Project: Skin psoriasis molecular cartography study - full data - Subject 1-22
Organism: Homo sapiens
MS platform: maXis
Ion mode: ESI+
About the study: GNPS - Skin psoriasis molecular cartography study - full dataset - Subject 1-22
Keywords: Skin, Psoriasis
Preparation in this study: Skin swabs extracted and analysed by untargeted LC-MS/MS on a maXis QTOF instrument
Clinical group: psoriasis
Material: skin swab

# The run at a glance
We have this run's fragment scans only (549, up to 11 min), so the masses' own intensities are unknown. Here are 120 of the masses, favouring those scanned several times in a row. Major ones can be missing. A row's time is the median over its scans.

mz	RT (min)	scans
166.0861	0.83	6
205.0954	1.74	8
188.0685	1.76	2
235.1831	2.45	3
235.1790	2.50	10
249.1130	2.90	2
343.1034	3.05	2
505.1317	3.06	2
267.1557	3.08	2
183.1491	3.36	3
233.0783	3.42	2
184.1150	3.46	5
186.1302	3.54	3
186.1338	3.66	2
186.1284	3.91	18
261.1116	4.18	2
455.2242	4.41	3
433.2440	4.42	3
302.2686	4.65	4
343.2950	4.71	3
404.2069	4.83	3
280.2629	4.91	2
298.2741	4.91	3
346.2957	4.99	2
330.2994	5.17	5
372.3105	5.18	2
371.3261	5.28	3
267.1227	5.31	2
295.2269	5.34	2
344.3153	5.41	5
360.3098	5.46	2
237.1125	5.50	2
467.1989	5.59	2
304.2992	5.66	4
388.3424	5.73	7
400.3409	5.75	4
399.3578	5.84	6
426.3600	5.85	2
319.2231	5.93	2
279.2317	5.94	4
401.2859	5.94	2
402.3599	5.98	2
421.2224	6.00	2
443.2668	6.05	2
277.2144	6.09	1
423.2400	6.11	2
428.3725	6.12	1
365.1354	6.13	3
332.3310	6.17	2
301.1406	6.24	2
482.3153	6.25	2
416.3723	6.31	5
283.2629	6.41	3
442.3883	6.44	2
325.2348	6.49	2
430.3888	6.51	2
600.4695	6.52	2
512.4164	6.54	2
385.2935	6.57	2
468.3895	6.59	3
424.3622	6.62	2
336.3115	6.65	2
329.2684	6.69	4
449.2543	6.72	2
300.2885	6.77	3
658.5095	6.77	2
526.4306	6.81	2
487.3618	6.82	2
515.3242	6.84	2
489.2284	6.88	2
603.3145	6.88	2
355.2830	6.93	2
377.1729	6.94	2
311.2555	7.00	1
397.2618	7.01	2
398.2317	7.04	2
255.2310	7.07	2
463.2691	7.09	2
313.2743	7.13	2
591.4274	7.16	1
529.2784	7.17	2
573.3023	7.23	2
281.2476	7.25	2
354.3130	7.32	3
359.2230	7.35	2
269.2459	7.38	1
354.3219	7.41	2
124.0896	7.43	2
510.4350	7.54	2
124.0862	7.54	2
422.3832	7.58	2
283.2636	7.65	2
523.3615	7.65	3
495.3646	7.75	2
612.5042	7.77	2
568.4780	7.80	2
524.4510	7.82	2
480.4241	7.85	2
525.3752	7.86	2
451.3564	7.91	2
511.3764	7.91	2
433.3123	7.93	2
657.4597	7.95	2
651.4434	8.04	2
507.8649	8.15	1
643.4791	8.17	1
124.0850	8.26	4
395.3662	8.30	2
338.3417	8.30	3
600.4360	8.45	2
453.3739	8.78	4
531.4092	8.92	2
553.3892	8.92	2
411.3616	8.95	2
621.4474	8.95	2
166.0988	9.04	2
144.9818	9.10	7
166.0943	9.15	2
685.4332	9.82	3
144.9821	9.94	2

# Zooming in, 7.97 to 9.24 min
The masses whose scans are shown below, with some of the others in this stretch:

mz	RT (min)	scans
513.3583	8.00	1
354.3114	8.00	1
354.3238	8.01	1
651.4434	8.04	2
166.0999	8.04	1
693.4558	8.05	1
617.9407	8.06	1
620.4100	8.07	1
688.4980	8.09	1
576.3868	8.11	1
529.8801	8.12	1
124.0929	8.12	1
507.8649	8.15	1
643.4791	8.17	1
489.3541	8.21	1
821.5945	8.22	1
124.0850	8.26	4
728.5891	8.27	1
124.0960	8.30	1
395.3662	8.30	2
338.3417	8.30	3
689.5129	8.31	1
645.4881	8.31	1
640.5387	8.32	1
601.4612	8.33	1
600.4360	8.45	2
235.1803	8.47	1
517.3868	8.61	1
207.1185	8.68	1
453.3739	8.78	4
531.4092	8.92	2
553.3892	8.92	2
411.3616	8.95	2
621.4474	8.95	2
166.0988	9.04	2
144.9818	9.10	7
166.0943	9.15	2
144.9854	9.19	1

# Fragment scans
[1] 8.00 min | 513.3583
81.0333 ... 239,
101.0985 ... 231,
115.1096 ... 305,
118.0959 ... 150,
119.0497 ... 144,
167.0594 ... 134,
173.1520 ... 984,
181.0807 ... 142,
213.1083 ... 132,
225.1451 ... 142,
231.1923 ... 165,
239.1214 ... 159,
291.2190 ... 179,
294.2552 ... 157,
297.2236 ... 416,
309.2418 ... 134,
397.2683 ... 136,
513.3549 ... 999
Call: Best ion formula, uncertain: C32H49O5+. This scan alone may not settle the call.

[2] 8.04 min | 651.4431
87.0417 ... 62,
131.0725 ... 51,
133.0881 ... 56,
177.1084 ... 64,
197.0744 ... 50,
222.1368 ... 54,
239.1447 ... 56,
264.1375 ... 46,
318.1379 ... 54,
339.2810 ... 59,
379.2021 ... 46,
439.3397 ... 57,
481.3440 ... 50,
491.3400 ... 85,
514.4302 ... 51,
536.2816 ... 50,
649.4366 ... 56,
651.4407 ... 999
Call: Best ion formula, uncertain: C35H64NaO9+. Another ion of the same compound would help confirm this.

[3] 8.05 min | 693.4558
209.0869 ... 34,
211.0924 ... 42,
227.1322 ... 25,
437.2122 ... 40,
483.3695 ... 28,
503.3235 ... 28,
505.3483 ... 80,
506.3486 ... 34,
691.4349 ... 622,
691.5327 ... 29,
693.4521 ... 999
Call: Ion formula C37H66NaO10+; adduct and structure open. This scan alone may not settle the call.

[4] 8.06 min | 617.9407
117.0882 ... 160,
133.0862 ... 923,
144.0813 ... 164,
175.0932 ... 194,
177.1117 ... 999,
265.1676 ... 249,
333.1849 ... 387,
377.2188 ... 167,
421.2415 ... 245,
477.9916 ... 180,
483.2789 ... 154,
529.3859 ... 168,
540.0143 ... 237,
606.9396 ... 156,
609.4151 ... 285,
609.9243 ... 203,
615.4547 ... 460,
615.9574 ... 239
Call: By mass alone: 144.0813 C10H10N+.

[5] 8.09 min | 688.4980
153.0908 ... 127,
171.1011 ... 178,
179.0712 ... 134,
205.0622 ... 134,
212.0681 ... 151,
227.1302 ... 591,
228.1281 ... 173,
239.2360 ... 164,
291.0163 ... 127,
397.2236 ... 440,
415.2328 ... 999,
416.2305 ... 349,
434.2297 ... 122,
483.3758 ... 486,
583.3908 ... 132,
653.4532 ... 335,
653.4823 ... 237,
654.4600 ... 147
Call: Ion formula C37H70NO10+; adduct and structure open. This scan alone may not settle the call. Estimated probability 0.91.
Fragment ions: 153.0908 C9H13O2+; 171.1011 C9H15O3+; 179.0712 C10H11O3+; 212.0681 C10H12O5+•; 227.1302 C15H17NO+•; 239.2360 C16H31O+; 415.2328 C21H35O8+; 416.2305 C20H34NO8+; 653.4823 C37H67NO8+•; 654.4600 C36H64NO9+

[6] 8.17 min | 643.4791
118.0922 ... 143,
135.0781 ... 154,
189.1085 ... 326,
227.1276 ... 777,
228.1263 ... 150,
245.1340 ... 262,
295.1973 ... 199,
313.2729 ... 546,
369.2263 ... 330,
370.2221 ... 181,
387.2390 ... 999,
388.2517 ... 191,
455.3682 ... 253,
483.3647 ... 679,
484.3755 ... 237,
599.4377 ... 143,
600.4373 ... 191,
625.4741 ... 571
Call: Best ion formula, uncertain: C36H67O9+.
Fragment ions: 227.1276 C12H19O4+; 245.1340 C19H17+; 313.2729 C19H37O3+; 369.2263 C20H33O6+; 387.2390 C20H35O7+; 483.3647 C28H51O6+ (loss of C8H16O3)

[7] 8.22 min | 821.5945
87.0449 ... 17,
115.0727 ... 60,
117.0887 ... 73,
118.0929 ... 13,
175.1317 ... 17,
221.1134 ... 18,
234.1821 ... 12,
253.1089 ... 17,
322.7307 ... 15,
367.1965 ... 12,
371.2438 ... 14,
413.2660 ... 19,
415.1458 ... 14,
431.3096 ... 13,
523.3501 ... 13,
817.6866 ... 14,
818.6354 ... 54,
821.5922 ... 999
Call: By mass alone: 87.0449 C4H7O2+.

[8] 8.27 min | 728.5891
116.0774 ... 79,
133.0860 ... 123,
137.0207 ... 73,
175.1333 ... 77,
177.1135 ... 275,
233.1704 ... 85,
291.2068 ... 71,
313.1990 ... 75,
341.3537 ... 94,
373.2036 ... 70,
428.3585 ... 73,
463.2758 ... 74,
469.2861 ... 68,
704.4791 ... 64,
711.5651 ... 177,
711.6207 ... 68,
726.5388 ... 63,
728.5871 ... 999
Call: Best ion formula, uncertain: C38H82NO11+.

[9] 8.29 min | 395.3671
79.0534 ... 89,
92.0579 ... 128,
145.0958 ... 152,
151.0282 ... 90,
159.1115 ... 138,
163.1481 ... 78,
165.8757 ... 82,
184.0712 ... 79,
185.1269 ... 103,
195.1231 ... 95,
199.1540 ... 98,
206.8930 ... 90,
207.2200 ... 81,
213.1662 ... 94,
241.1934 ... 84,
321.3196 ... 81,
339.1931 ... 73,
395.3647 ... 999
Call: By mass alone: 163.1481 C12H19+, 145.0958 C6H13N2O2+.

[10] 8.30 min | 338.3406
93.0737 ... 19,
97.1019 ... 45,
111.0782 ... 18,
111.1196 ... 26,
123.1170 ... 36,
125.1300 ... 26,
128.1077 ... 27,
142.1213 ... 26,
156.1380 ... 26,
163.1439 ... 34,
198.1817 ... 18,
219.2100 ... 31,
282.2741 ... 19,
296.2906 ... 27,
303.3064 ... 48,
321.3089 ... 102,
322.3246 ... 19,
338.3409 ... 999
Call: Ion formula C22H44NO+; adduct and structure open.

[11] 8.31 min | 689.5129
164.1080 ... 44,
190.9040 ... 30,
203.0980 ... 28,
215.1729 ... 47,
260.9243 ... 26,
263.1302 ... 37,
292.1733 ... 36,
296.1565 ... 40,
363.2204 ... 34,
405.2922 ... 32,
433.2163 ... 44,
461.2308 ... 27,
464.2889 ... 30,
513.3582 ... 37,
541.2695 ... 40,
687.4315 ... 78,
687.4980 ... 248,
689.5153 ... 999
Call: Best ion formula, uncertain: C36H74NaO10+. Another ion of the same compound would help confirm this.

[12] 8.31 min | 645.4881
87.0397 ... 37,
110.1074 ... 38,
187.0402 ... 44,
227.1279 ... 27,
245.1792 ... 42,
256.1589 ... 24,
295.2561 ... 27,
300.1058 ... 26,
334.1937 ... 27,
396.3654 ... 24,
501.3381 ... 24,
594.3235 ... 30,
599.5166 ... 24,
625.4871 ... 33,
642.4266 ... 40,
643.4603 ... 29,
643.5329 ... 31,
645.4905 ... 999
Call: Best ion formula, uncertain: C34H70NaO9+. Another ion of the same compound would help confirm this.

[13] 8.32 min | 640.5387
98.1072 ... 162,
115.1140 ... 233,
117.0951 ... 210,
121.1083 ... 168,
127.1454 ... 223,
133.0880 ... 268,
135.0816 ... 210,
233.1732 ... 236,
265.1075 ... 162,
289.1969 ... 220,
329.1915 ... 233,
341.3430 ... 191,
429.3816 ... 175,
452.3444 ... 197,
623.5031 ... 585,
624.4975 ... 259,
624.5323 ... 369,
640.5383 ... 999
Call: Best ion formula, uncertain: C34H74NO9+. This scan alone may not settle the call.

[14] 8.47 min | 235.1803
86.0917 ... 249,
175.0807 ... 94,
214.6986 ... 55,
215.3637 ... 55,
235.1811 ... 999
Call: Best ion formula, uncertain: C14H23N2O+. This scan alone may not settle the call.

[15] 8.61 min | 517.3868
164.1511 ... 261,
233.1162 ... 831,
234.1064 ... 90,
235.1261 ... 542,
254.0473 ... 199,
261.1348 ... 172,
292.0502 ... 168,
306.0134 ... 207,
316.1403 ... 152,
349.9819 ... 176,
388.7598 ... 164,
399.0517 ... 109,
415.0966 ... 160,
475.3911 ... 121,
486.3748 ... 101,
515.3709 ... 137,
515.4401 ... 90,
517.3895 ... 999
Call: Ion formula C30H54NaO5+; adduct and structure open. This scan alone may not settle the call. Some main peaks are unassigned, so the spectrum may be mixed.

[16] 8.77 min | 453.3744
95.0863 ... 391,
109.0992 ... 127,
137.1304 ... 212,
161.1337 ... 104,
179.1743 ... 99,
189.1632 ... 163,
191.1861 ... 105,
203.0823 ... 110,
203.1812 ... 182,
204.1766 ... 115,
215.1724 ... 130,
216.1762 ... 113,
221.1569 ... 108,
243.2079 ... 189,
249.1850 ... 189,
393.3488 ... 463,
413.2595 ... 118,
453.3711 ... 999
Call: Best ion formula, uncertain: C31H49O2+.

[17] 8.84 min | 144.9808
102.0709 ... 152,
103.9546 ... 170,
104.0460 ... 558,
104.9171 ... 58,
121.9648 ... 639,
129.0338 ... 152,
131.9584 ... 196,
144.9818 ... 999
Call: Best ion formula, uncertain: C2H7ClO3P+. This scan alone may not settle the call. Some main peaks are unassigned, so the spectrum may be mixed.

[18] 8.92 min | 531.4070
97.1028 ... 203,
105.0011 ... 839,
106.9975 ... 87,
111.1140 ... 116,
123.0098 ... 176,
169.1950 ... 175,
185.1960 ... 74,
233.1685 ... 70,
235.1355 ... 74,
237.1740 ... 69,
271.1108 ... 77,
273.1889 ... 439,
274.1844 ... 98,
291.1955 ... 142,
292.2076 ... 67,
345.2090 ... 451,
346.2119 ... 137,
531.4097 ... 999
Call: [M+H]+ of C30H58O5S; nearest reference CCCCCC(O)CCCCCCOC(=O)CCSCCC(=O)OCCCCCCCCCCCC, or a close isomer. The spectrum does not place double bonds or branches.
Fragment ions: 105.0011 C3H5O2S+; 123.0098 C3H7O3S+; 169.1950 C12H25+; 273.1889 C15H29O2S+; 291.1955 C18H27O3+; 345.2090 C18H33O4S+ (loss of C12H26O); 531.4097 C30H59O5S+ (precursor)

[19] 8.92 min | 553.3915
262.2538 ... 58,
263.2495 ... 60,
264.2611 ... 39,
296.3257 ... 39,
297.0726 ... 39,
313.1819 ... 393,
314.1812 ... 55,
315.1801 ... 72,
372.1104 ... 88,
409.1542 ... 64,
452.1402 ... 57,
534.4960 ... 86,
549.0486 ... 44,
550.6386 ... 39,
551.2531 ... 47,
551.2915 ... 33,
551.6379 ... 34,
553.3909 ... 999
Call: Appears at about the same time as scan 18, and the two masses fit one molecule, C30H58O5S, as [M+H]+ there and [M+Na]+ here. The ion is then C30H58NaO5S+.

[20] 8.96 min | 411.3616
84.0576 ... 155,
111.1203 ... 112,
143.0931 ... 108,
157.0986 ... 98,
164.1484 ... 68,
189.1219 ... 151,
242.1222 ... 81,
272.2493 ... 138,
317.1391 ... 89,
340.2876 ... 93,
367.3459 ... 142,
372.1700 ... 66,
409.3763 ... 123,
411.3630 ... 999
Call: Best ion formula, uncertain: C29H47O+. This scan alone may not settle the call.

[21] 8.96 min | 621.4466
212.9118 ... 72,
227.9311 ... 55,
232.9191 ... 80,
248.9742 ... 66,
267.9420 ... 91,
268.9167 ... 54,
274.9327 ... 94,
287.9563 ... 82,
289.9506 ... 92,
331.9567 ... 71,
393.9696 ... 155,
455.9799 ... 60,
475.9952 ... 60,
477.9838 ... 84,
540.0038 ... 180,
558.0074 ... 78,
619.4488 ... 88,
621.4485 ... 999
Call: Best ion formula, uncertain: C38H62NaO5+. Another ion of the same compound would help confirm this.

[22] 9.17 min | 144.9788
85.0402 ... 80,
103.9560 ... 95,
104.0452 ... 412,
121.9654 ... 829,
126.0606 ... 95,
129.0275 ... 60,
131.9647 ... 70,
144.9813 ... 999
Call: Reads as inorganic or metal-containing ion. Estimated probability 0.80.

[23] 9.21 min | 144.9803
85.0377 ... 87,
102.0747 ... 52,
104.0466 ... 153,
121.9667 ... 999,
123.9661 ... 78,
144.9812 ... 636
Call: Best ion formula, uncertain: C2H7ClO3P+. This scan alone may not settle the call. Some main peaks are unassigned, so the spectrum may be mixed.

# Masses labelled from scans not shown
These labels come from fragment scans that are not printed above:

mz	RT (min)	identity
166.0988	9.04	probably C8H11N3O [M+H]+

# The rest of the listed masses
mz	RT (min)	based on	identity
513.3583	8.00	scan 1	tentatively C32H49O5+
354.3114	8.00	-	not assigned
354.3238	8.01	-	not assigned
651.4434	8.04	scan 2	tentatively C35H64NaO9+
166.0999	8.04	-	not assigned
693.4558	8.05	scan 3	probably C37H66NaO10+
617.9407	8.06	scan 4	not assigned
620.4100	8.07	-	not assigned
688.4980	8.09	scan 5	probably C37H70NO10+
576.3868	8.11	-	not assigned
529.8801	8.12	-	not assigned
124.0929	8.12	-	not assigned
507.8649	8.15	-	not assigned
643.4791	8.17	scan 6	tentatively C36H67O9+
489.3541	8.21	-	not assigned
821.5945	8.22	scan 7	not assigned
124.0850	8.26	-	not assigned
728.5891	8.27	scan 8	tentatively C38H82NO11+
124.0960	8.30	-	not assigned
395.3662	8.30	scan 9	not assigned
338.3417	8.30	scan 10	probably C22H44NO+
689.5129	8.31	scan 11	tentatively C36H74NaO10+
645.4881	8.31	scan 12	tentatively C34H70NaO9+
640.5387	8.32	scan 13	tentatively C34H74NO9+
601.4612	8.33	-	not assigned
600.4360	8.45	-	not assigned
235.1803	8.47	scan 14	tentatively C14H23N2O+
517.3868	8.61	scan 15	probably C30H54NaO5+ (the spectrum may be mixed)
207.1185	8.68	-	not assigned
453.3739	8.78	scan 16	tentatively C31H49O2+
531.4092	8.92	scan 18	tentatively CCCCCCCCCCCCOC(=O)CCSCCC(=O)OCCCCCCC(O)CCCCC or an isomer, C30H58O5S [M+H]+, usually a lab contaminant
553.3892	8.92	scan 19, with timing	probably [M+Na]+ of the molecule that gives 531.4092 (tentatively CCCCCCCCCCCCOC(=O)CCSCCC(=O)OCCCCCCC(O)CCCCC or an isomer), usually a lab contaminant
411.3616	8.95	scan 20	tentatively C29H47O+
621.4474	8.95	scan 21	tentatively C38H62NaO5+
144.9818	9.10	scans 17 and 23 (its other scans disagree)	tentatively C2H7ClO3P+ (the spectrum may be mixed)
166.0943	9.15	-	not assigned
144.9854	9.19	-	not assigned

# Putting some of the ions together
- At 8.92 min, 2 masses probably come from one molecule, tentatively CCCCCCCCCCCCOC(=O)CCSCCC(=O)OCCCCCCC(O)CCCCC or an isomer (C30H58O5S), usually a lab contaminant: 531.4092 [M+H]+ and 553.3892 [M+Na]+.